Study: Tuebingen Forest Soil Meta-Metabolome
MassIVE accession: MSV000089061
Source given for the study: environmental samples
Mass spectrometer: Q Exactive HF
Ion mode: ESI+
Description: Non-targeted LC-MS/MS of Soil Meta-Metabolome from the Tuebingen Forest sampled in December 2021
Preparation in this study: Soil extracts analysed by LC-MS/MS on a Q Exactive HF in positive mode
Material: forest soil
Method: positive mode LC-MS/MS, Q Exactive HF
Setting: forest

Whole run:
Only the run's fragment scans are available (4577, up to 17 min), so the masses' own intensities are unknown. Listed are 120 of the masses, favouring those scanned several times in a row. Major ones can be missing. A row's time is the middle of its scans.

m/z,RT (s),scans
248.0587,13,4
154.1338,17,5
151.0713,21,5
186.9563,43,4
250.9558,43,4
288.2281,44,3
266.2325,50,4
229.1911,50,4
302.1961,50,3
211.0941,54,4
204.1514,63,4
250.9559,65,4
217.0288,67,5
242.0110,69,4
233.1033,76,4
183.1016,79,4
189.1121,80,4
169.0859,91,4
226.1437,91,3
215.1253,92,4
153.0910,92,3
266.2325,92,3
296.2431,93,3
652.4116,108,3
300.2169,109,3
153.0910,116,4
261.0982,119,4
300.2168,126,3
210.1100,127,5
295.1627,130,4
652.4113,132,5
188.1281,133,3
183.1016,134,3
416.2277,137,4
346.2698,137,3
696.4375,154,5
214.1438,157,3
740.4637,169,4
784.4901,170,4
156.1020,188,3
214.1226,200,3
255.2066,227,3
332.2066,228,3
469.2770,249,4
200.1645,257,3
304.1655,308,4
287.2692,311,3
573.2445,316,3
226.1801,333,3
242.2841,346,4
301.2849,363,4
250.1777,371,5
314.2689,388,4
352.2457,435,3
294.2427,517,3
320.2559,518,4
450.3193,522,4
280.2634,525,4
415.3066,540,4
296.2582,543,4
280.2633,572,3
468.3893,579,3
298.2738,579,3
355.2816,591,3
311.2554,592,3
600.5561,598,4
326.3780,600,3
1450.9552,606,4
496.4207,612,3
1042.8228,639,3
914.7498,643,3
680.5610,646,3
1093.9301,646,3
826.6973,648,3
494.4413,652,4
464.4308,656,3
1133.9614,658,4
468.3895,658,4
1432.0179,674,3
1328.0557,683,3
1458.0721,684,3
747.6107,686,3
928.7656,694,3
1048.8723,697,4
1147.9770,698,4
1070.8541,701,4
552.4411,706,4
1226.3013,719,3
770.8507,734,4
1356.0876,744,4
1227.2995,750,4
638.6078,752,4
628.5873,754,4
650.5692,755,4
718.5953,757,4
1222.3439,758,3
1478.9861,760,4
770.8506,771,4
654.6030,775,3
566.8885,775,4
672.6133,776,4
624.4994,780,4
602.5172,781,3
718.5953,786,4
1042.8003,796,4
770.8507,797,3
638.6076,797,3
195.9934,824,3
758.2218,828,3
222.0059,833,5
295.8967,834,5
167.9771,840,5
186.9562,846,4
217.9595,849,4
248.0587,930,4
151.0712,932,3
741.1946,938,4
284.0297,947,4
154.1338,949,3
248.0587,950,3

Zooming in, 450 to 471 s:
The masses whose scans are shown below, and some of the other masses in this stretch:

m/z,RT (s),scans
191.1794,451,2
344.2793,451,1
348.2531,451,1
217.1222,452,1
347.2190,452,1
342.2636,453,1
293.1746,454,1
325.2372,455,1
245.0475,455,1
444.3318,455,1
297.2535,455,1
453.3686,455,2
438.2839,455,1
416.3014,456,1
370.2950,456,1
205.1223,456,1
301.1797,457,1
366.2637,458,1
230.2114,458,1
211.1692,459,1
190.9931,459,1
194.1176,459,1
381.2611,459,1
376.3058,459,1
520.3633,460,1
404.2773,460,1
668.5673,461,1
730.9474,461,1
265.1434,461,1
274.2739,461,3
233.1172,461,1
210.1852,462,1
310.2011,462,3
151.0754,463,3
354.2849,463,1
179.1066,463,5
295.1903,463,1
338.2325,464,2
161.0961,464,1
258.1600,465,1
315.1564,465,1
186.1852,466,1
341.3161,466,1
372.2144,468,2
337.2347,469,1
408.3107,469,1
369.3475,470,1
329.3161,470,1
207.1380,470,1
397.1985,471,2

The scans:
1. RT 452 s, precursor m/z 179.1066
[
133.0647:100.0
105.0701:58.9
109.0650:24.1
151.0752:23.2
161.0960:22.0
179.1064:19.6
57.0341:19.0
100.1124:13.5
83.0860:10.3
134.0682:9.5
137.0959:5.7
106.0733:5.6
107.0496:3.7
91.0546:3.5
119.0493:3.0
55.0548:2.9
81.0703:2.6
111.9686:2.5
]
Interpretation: Ion C11H15O2+, likely [M+H]+ of C11H14O2; structure open.
Assigned peaks: 57.0341: C3H5O+ | 83.0860: C6H11+ loss of C5H4O2 | 105.0701: C8H9+ loss of C3H6O2 | 109.0650: C7H9O+ loss of C4H6O | 133.0647: C9H9O+ loss of C2H6O | 137.0959: C9H13O+ loss of C2H2O | 151.0752: C9H11O2+ loss of C2H4 | 161.0960: C11H13O+ loss of H2O | 179.1064: C11H15O2+ precursor

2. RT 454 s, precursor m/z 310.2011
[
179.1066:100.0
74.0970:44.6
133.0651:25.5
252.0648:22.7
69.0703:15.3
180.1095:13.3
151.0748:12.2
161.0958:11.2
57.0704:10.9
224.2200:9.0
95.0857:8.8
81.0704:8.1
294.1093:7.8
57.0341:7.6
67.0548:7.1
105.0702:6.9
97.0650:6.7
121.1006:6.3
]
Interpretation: The ion is C17H28NO4+.
Assigned peaks: 57.0341: C3H5O+ | 57.0704: C4H9+ | 67.0548: C5H7+ | 69.0703: C5H9+ | 81.0704: C6H9+ | 95.0857: C7H11+ | 97.0650: C6H9O+ | 105.0702: C8H9+ | 133.0651: C9H9O+ | 161.0958: C11H13O+ | 179.1066: C11H15O2+

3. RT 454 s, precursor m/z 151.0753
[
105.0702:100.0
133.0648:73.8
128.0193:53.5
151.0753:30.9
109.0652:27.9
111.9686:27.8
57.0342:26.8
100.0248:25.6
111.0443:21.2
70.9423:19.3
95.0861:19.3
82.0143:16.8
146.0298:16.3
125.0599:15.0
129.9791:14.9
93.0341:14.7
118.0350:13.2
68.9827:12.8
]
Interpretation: The ion is C9H11O2+.
Assigned peaks: 57.0342: C3H5O+ loss of C6H6O | 93.0341: C6H5O+ loss of C3H6O | 95.0861: C7H11+ loss of C2O2 | 105.0702: C8H9+ loss of CH2O2 | 109.0652: C7H9O+ loss of C2H2O | 111.0443: C6H7O2+ loss of C3H4 | 125.0599: C7H9O2+ loss of C2H2 | 133.0648: C9H9O+ loss of H2O | 151.0753: C9H11O2+ precursor

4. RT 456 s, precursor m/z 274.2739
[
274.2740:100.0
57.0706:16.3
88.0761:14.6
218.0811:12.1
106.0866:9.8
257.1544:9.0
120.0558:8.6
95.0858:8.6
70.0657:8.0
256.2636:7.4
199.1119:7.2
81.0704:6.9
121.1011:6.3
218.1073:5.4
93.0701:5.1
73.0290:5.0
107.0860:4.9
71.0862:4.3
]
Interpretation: The ion is C16H36NO2+.
Assigned peaks: 57.0706: C4H9+ | 71.0862: C5H11+ | 73.0290: C3H5O2+ | 81.0704: C6H9+ | 93.0701: C7H9+ | 95.0858: C7H11+ | 107.0860: C8H11+ | 121.1011: C9H13+ | 256.2636: C16H34NO+ loss of H2O | 274.2740: C16H36NO2+ precursor

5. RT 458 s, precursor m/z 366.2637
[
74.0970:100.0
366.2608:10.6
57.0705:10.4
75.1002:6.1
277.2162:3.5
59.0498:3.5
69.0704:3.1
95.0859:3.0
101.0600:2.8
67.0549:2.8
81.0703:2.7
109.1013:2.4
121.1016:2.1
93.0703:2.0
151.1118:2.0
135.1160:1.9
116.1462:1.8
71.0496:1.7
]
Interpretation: The ion is C21H36NO4+.
Assigned peaks: 57.0705: C4H9+ | 74.0970: C4H12N+ | 366.2608: C21H36NO4+ precursor

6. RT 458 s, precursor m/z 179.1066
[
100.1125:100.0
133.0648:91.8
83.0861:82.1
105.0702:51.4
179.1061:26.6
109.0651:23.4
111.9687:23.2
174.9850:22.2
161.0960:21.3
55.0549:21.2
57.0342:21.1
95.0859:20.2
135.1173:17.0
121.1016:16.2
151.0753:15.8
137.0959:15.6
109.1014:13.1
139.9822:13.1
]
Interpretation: Ion C11H15O2+, likely [M+H]+ of C11H14O2; structure open.
Assigned peaks: 55.0549: C4H7+ | 57.0342: C3H5O+ | 83.0861: C6H11+ loss of C5H4O2 | 95.0859: C7H11+ loss of C4H4O2 | 105.0702: C8H9+ loss of C3H6O2 | 109.0651: C7H9O+ loss of C4H6O | 109.1014: C8H13+ loss of C3H2O2 | 121.1016: C9H13+ loss of C2H2O2 | 133.0648: C9H9O+ loss of C2H6O | 135.1173: C10H15+ loss of CO2 | 137.0959: C9H13O+ loss of C2H2O | 151.0753: C9H11O2+ loss of C2H4 | 161.0960: C11H13O+ loss of H2O | 179.1061: C11H15O2+ precursor

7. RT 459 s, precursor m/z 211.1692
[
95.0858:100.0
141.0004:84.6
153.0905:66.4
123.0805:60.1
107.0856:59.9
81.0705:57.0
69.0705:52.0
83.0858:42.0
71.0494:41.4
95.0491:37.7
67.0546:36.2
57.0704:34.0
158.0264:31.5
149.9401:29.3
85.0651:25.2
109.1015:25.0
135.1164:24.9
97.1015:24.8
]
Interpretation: Fragments with one fitting formula: 123.0805 C8H11O+, 109.1015 C8H13+, 107.0856 C8H11+, 97.1015 C7H13+, 95.0858 C7H11+, 95.0491 C6H7O+, 85.0651 C5H9O+, 83.0858 C6H11+, 81.0705 C6H9+, 71.0494 C4H7O+, 69.0705 C5H9+, 67.0546 C5H7+, 57.0704 C4H9+. Formula: undetermined. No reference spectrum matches.

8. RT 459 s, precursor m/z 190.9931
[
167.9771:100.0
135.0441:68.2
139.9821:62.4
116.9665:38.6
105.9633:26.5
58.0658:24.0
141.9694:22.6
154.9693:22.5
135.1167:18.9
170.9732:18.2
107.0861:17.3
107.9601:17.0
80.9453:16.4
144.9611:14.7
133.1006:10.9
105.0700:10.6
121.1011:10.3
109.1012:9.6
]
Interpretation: Likely inorganic or metal-containing ion.

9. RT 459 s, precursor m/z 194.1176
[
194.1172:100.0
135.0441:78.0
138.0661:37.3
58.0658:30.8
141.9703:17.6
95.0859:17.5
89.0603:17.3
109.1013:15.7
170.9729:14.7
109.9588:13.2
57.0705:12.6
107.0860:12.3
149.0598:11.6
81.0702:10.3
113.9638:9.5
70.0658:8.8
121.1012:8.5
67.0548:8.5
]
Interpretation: The ion is C11H16NO2+.
Assigned peaks: 57.0705: C4H9+ | 58.0658: C3H8N+ | 67.0548: C5H7+ | 70.0658: C4H8N+ | 81.0702: C6H9+ | 95.0859: C7H11+ loss of C4H5NO2 | 107.0860: C8H11+ loss of C3H5NO2 | 109.1013: C8H13+ loss of C3H3NO2 | 121.1012: C9H13+ loss of C2H3NO2 | 135.0441: C8H7O2+ loss of C3H9N | 149.0598: C9H9O2+ loss of C2H7N | 194.1172: C11H16NO2+ precursor

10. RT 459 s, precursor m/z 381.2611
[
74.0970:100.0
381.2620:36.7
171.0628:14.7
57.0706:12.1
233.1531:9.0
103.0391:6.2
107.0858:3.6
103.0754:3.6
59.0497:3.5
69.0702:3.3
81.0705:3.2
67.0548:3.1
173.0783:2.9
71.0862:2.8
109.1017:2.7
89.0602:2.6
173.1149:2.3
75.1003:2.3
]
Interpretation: Ion formula probably C20H38NaO5+. This ion alone may not settle the call. Much of the strong signal is not assigned to this ion.

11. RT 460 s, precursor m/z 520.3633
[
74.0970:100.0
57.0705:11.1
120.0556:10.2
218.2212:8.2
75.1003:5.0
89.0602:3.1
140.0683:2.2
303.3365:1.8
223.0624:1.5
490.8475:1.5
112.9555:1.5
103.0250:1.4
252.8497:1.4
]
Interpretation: Ion formula probably C30H50NO6+. This ion alone may not settle the call.
Assigned peaks: 57.0705: C4H9+

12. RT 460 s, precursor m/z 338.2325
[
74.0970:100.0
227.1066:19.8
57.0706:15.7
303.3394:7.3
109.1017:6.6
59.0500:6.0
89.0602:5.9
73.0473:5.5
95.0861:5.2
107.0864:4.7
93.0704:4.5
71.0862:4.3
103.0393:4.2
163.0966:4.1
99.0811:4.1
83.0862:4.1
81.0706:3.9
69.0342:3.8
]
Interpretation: The ion is C19H32NO4+.
Assigned peaks: 57.0706: C4H9+ | 59.0500: C3H7O+ | 71.0862: C5H11+ | 74.0970: C4H12N+ | 83.0862: C6H11+ | 93.0704: C7H9+ | 95.0861: C7H11+ | 99.0811: C6H11O+ | 103.0393: C4H7O3+ | 107.0864: C8H11+ | 109.1017: C8H13+ | 163.0966: C7H15O4+

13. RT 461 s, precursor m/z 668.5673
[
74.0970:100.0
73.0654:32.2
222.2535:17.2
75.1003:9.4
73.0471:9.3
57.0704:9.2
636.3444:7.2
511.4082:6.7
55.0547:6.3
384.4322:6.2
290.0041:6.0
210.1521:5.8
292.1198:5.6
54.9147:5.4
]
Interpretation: Fragments with one fitting formula: 74.0970 C4H12N+, 73.0654 C4H9O+, 57.0704 C4H9+, 55.0547 C4H7+. Formula: undetermined. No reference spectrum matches.

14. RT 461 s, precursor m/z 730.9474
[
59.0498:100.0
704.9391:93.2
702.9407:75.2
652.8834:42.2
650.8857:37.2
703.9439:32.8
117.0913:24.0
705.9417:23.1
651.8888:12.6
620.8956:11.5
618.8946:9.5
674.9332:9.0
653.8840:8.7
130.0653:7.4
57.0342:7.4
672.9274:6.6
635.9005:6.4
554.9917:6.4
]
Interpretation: Fragments with one fitting formula: 130.0653 C9H8N+, 117.0913 C6H13O2+, 59.0498 C3H7O+. Formula: undetermined. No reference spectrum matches.

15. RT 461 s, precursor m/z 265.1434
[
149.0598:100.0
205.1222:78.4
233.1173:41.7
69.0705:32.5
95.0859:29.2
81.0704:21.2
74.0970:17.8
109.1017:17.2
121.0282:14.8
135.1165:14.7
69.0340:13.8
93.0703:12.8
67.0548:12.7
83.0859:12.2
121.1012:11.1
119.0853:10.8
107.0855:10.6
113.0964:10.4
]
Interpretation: Ion C15H21O4+, likely [M+H]+ of C15H20O4; structure open. Likely class: Organooxygen compounds.
Assigned peaks: 67.0548: C5H7+ | 69.0340: C4H5O+ | 69.0705: C5H9+ | 81.0704: C6H9+ | 83.0859: C6H11+ | 93.0703: C7H9+ | 95.0859: C7H11+ | 107.0855: C8H11+ | 109.1017: C8H13+ | 113.0964: C7H13O+ | 119.0853: C9H11+ | 121.0282: C7H5O2+ | 121.1012: C9H13+ | 135.1165: C10H15+ | 149.0598: C9H9O2+ | 205.1222: C13H17O2+ loss of C2H4O2 | 233.1173: C14H17O3+ loss of CH4O

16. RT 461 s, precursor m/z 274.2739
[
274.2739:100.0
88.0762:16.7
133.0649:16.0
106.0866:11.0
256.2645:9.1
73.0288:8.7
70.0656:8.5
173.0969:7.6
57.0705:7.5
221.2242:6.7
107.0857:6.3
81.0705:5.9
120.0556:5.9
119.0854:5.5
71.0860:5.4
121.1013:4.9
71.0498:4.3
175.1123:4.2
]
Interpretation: The ion is C16H36NO2+.
Assigned peaks: 57.0705: C4H9+ | 71.0498: C4H7O+ | 71.0860: C5H11+ | 73.0288: C3H5O2+ | 81.0705: C6H9+ | 107.0857: C8H11+ | 121.1013: C9H13+ | 256.2645: C16H34NO+ loss of H2O | 274.2739: C16H36NO2+ precursor

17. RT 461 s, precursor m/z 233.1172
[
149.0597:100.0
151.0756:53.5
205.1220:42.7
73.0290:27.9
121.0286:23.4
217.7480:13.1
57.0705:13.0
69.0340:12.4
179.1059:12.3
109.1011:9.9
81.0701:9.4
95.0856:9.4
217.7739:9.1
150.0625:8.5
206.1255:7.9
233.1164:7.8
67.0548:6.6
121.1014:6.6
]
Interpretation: The ion is C14H17O3+.
Assigned peaks: 57.0705: C4H9+ | 67.0548: C5H7+ | 69.0340: C4H5O+ | 73.0290: C3H5O2+ | 81.0701: C6H9+ | 95.0856: C7H11+ | 109.1011: C8H13+ | 121.0286: C7H5O2+ | 121.1014: C9H13+ | 149.0597: C9H9O2+ loss of C5H8O | 151.0756: C9H11O2+ loss of C5H6O | 205.1220: C13H17O2+ loss of CO | 233.1164: C14H17O3+ precursor

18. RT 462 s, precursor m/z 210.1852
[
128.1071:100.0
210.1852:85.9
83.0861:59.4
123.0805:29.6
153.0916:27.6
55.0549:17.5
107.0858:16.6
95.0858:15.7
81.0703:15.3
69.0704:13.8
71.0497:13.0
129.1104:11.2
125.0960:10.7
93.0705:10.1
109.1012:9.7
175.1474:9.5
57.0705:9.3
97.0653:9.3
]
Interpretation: The ion is C13H24NO+.
Assigned peaks: 55.0549: C4H7+ | 57.0705: C4H9+ | 69.0704: C5H9+ | 71.0497: C4H7O+ | 81.0703: C6H9+ | 83.0861: C6H11+ | 93.0705: C7H9+ | 95.0858: C7H11+ | 97.0653: C6H9O+ | 107.0858: C8H11+ | 109.1012: C8H13+ | 123.0805: C8H11O+ loss of C5H13N | 125.0960: C8H13O+ loss of C5H11N | 210.1852: C13H24NO+ precursor

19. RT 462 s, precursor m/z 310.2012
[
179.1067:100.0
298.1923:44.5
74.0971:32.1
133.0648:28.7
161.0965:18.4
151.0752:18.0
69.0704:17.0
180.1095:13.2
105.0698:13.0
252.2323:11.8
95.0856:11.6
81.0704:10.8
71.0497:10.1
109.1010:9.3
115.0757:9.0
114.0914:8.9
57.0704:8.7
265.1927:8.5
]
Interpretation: The ion is C17H28NO4+.
Assigned peaks: 57.0704: C4H9+ | 69.0704: C5H9+ | 71.0497: C4H7O+ | 81.0704: C6H9+ | 95.0856: C7H11+ | 105.0698: C8H9+ | 109.1010: C8H13+ | 115.0757: C6H11O2+ | 133.0648: C9H9O+ | 151.0752: C9H11O2+ | 161.0965: C11H13O+ | 179.1067: C11H15O2+

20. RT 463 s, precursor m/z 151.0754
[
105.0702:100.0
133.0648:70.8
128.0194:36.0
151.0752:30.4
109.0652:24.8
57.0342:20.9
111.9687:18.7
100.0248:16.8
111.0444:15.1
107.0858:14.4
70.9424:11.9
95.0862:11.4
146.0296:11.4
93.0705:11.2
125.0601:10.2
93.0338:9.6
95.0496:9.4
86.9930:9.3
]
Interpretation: The ion is C9H11O2+.
Assigned peaks: 57.0342: C3H5O+ loss of C6H6O | 93.0338: C6H5O+ loss of C3H6O | 93.0705: C7H9+ loss of C2H2O2 | 95.0496: C6H7O+ loss of C3H4O | 95.0862: C7H11+ loss of C2O2 | 105.0702: C8H9+ loss of CH2O2 | 107.0858: C8H11+ loss of CO2 | 109.0652: C7H9O+ loss of C2H2O | 111.0444: C6H7O2+ loss of C3H4 | 125.0601: C7H9O2+ loss of C2H2 | 133.0648: C9H9O+ loss of H2O | 151.0752: C9H11O2+ precursor

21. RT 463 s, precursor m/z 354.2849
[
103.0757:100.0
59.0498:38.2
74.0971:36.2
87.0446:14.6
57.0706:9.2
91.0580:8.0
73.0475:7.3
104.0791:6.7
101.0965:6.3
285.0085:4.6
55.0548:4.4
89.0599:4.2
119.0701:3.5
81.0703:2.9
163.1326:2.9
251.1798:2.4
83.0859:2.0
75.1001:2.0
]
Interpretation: The ion is C17H40NO6+. Likely class: Organooxygen compounds.
Assigned peaks: 55.0548: C4H7+ | 57.0706: C4H9+ | 59.0498: C3H7O+ | 87.0446: C4H7O2+ | 89.0599: C4H9O2+ | 101.0965: C6H13O+ | 103.0757: C5H11O2+

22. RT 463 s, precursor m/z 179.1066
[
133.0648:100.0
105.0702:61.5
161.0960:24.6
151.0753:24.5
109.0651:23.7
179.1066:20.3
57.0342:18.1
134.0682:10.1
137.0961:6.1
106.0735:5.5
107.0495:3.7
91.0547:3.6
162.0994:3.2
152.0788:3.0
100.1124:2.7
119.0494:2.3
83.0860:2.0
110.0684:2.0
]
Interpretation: The ion is C11H15O2+.
Assigned peaks: 57.0342: C3H5O+ | 105.0702: C8H9+ loss of C3H6O2 | 109.0651: C7H9O+ loss of C4H6O | 133.0648: C9H9O+ loss of C2H6O | 137.0961: C9H13O+ loss of C2H2O | 151.0753: C9H11O2+ loss of C2H4 | 161.0960: C11H13O+ loss of H2O | 179.1066: C11H15O2+ precursor

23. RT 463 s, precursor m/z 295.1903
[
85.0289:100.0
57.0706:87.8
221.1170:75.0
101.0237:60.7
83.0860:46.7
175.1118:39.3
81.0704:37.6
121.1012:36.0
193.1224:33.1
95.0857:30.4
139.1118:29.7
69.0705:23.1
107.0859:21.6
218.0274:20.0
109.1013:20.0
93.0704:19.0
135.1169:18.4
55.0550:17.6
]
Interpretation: The ion is C17H27O4+.
Assigned peaks: 55.0550: C4H7+ | 57.0706: C4H9+ | 69.0705: C5H9+ | 81.0704: C6H9+ | 83.0860: C6H11+ | 85.0289: C4H5O2+ | 93.0704: C7H9+ | 95.0857: C7H11+ | 101.0237: C4H5O3+ | 107.0859: C8H11+ | 109.1013: C8H13+ | 121.1012: C9H13+ | 135.1169: C10H15+ | 139.1118: C9H15O+ | 175.1118: C12H15O+ | 193.1224: C12H17O2+ | 221.1170: C13H17O3+ loss of C4H10O

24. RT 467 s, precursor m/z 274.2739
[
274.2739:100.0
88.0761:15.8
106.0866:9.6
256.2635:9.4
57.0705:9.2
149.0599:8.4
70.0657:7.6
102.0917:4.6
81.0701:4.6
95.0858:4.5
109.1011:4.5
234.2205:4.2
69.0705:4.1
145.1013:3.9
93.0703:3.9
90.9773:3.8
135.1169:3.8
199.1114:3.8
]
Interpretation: The ion is C16H36NO2+.
Assigned peaks: 57.0705: C4H9+ | 69.0705: C5H9+ | 81.0701: C6H9+ | 93.0703: C7H9+ | 95.0858: C7H11+ | 109.1011: C8H13+ | 135.1169: C10H15+ | 256.2635: C16H34NO+ loss of H2O | 274.2739: C16H36NO2+ precursor

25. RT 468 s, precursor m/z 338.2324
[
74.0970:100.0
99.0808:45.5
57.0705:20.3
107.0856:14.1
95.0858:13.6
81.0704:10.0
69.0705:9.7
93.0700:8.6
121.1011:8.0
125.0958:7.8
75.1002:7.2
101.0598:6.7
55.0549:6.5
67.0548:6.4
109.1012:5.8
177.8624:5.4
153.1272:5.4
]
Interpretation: The ion is C19H32NO4+.
Assigned peaks: 55.0549: C4H7+ | 57.0705: C4H9+ | 67.0548: C5H7+ | 69.0705: C5H9+ | 74.0970: C4H12N+ | 81.0704: C6H9+ | 93.0700: C7H9+ | 95.0858: C7H11+ | 99.0808: C6H11O+ | 101.0598: C5H9O2+ | 107.0856: C8H11+ | 109.1012: C8H13+ | 121.1011: C9H13+ | 125.0958: C8H13O+ | 153.1272: C10H17O+

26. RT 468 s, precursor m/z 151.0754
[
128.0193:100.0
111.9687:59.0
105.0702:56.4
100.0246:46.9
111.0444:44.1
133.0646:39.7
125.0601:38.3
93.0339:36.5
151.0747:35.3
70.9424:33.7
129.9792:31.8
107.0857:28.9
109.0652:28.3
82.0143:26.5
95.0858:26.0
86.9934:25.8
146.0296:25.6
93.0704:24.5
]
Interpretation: The ion is C9H11O2+. May be an in-source fragment.

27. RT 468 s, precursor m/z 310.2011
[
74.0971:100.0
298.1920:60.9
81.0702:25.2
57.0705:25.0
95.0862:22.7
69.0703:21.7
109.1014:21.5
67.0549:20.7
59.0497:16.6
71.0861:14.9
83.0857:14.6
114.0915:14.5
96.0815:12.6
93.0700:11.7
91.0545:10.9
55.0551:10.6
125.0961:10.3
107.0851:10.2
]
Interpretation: The ion is C17H28NO4+.
Assigned peaks: 55.0551: C4H7+ | 57.0705: C4H9+ | 59.0497: C3H7O+ | 67.0549: C5H7+ | 69.0703: C5H9+ | 71.0861: C5H11+ | 81.0702: C6H9+ | 83.0857: C6H11+ | 91.0545: C7H7+ | 93.0700: C7H9+ | 95.0862: C7H11+ | 107.0851: C8H11+ | 109.1014: C8H13+ | 125.0961: C8H13O+

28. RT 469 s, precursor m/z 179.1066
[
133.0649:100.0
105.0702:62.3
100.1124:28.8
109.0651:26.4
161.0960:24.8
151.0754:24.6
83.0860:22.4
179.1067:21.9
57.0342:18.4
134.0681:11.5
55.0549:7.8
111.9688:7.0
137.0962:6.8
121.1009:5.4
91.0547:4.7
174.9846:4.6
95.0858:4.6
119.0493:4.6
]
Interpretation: Ion C11H15O2+, likely [M+H]+ of C11H14O2; structure open.
Assigned peaks: 55.0549: C4H7+ | 57.0342: C3H5O+ | 83.0860: C6H11+ loss of C5H4O2 | 91.0547: C7H7+ loss of C4H8O2 | 95.0858: C7H11+ loss of C4H4O2 | 105.0702: C8H9+ loss of C3H6O2 | 109.0651: C7H9O+ loss of C4H6O | 119.0493: C8H7O+ loss of C3H8O | 121.1009: C9H13+ loss of C2H2O2 | 133.0649: C9H9O+ loss of C2H6O | 137.0962: C9H13O+ loss of C2H2O | 151.0754: C9H11O2+ loss of C2H4 | 161.0960: C11H13O+ loss of H2O | 179.1067: C11H15O2+ precursor

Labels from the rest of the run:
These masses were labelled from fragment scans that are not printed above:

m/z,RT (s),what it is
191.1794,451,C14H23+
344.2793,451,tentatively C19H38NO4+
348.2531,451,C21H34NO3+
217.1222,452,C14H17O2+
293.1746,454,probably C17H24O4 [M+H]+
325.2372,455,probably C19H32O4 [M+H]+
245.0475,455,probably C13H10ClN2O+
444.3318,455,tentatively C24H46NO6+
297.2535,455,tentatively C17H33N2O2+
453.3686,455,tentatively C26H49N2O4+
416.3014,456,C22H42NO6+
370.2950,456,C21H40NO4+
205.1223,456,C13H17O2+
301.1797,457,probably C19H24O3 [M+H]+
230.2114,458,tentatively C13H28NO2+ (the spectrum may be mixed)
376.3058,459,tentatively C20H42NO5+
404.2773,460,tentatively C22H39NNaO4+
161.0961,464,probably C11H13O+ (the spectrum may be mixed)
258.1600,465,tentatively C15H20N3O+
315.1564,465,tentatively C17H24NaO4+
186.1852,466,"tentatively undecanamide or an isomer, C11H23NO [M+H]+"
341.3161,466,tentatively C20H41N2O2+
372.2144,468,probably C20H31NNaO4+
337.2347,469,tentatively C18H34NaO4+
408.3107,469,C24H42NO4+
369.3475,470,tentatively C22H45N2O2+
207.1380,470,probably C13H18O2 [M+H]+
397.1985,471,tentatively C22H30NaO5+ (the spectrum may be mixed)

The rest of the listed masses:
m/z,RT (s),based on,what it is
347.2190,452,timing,probably [M+Na]+ of the molecule that gives 325.2372 (C19H32O4)
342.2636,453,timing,probably [M+NH4]+ of the molecule that gives 325.2372 (C19H32O4)
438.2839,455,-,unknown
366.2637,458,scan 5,C21H36NO4+
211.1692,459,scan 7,unknown
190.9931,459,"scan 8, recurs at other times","probably an inorganic or metal-containing ion (perhaps background, or a peak's tail)"
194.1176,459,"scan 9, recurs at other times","C11H16NO2+ (perhaps background, or a peak's tail)"
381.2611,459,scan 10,tentatively C20H38NaO5+ (the spectrum may be mixed)
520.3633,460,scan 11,tentatively C30H50NO6+
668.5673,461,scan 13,unknown
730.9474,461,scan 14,unknown
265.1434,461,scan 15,probably C15H20O4 [M+H]+
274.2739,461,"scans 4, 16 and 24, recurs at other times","C16H36NO2+ (perhaps background, or a peak's tail)"
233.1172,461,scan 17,C14H17O3+
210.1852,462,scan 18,C13H24NO+
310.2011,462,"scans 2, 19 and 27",C17H28NO4+
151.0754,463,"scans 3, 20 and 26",C9H11O2+
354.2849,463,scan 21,C17H40NO6+
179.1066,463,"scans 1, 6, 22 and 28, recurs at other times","probably C11H14O2 [M+H]+ (perhaps background, or a peak's tail)"
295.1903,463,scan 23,C17H27O4+
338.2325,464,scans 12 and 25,C19H32NO4+
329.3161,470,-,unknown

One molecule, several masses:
- At 455 s, 3 masses probably come from one molecule, C19H32O4: 325.2372 [M+H]+, 347.2190 [M+Na]+ and 342.2636 [M+NH4]+.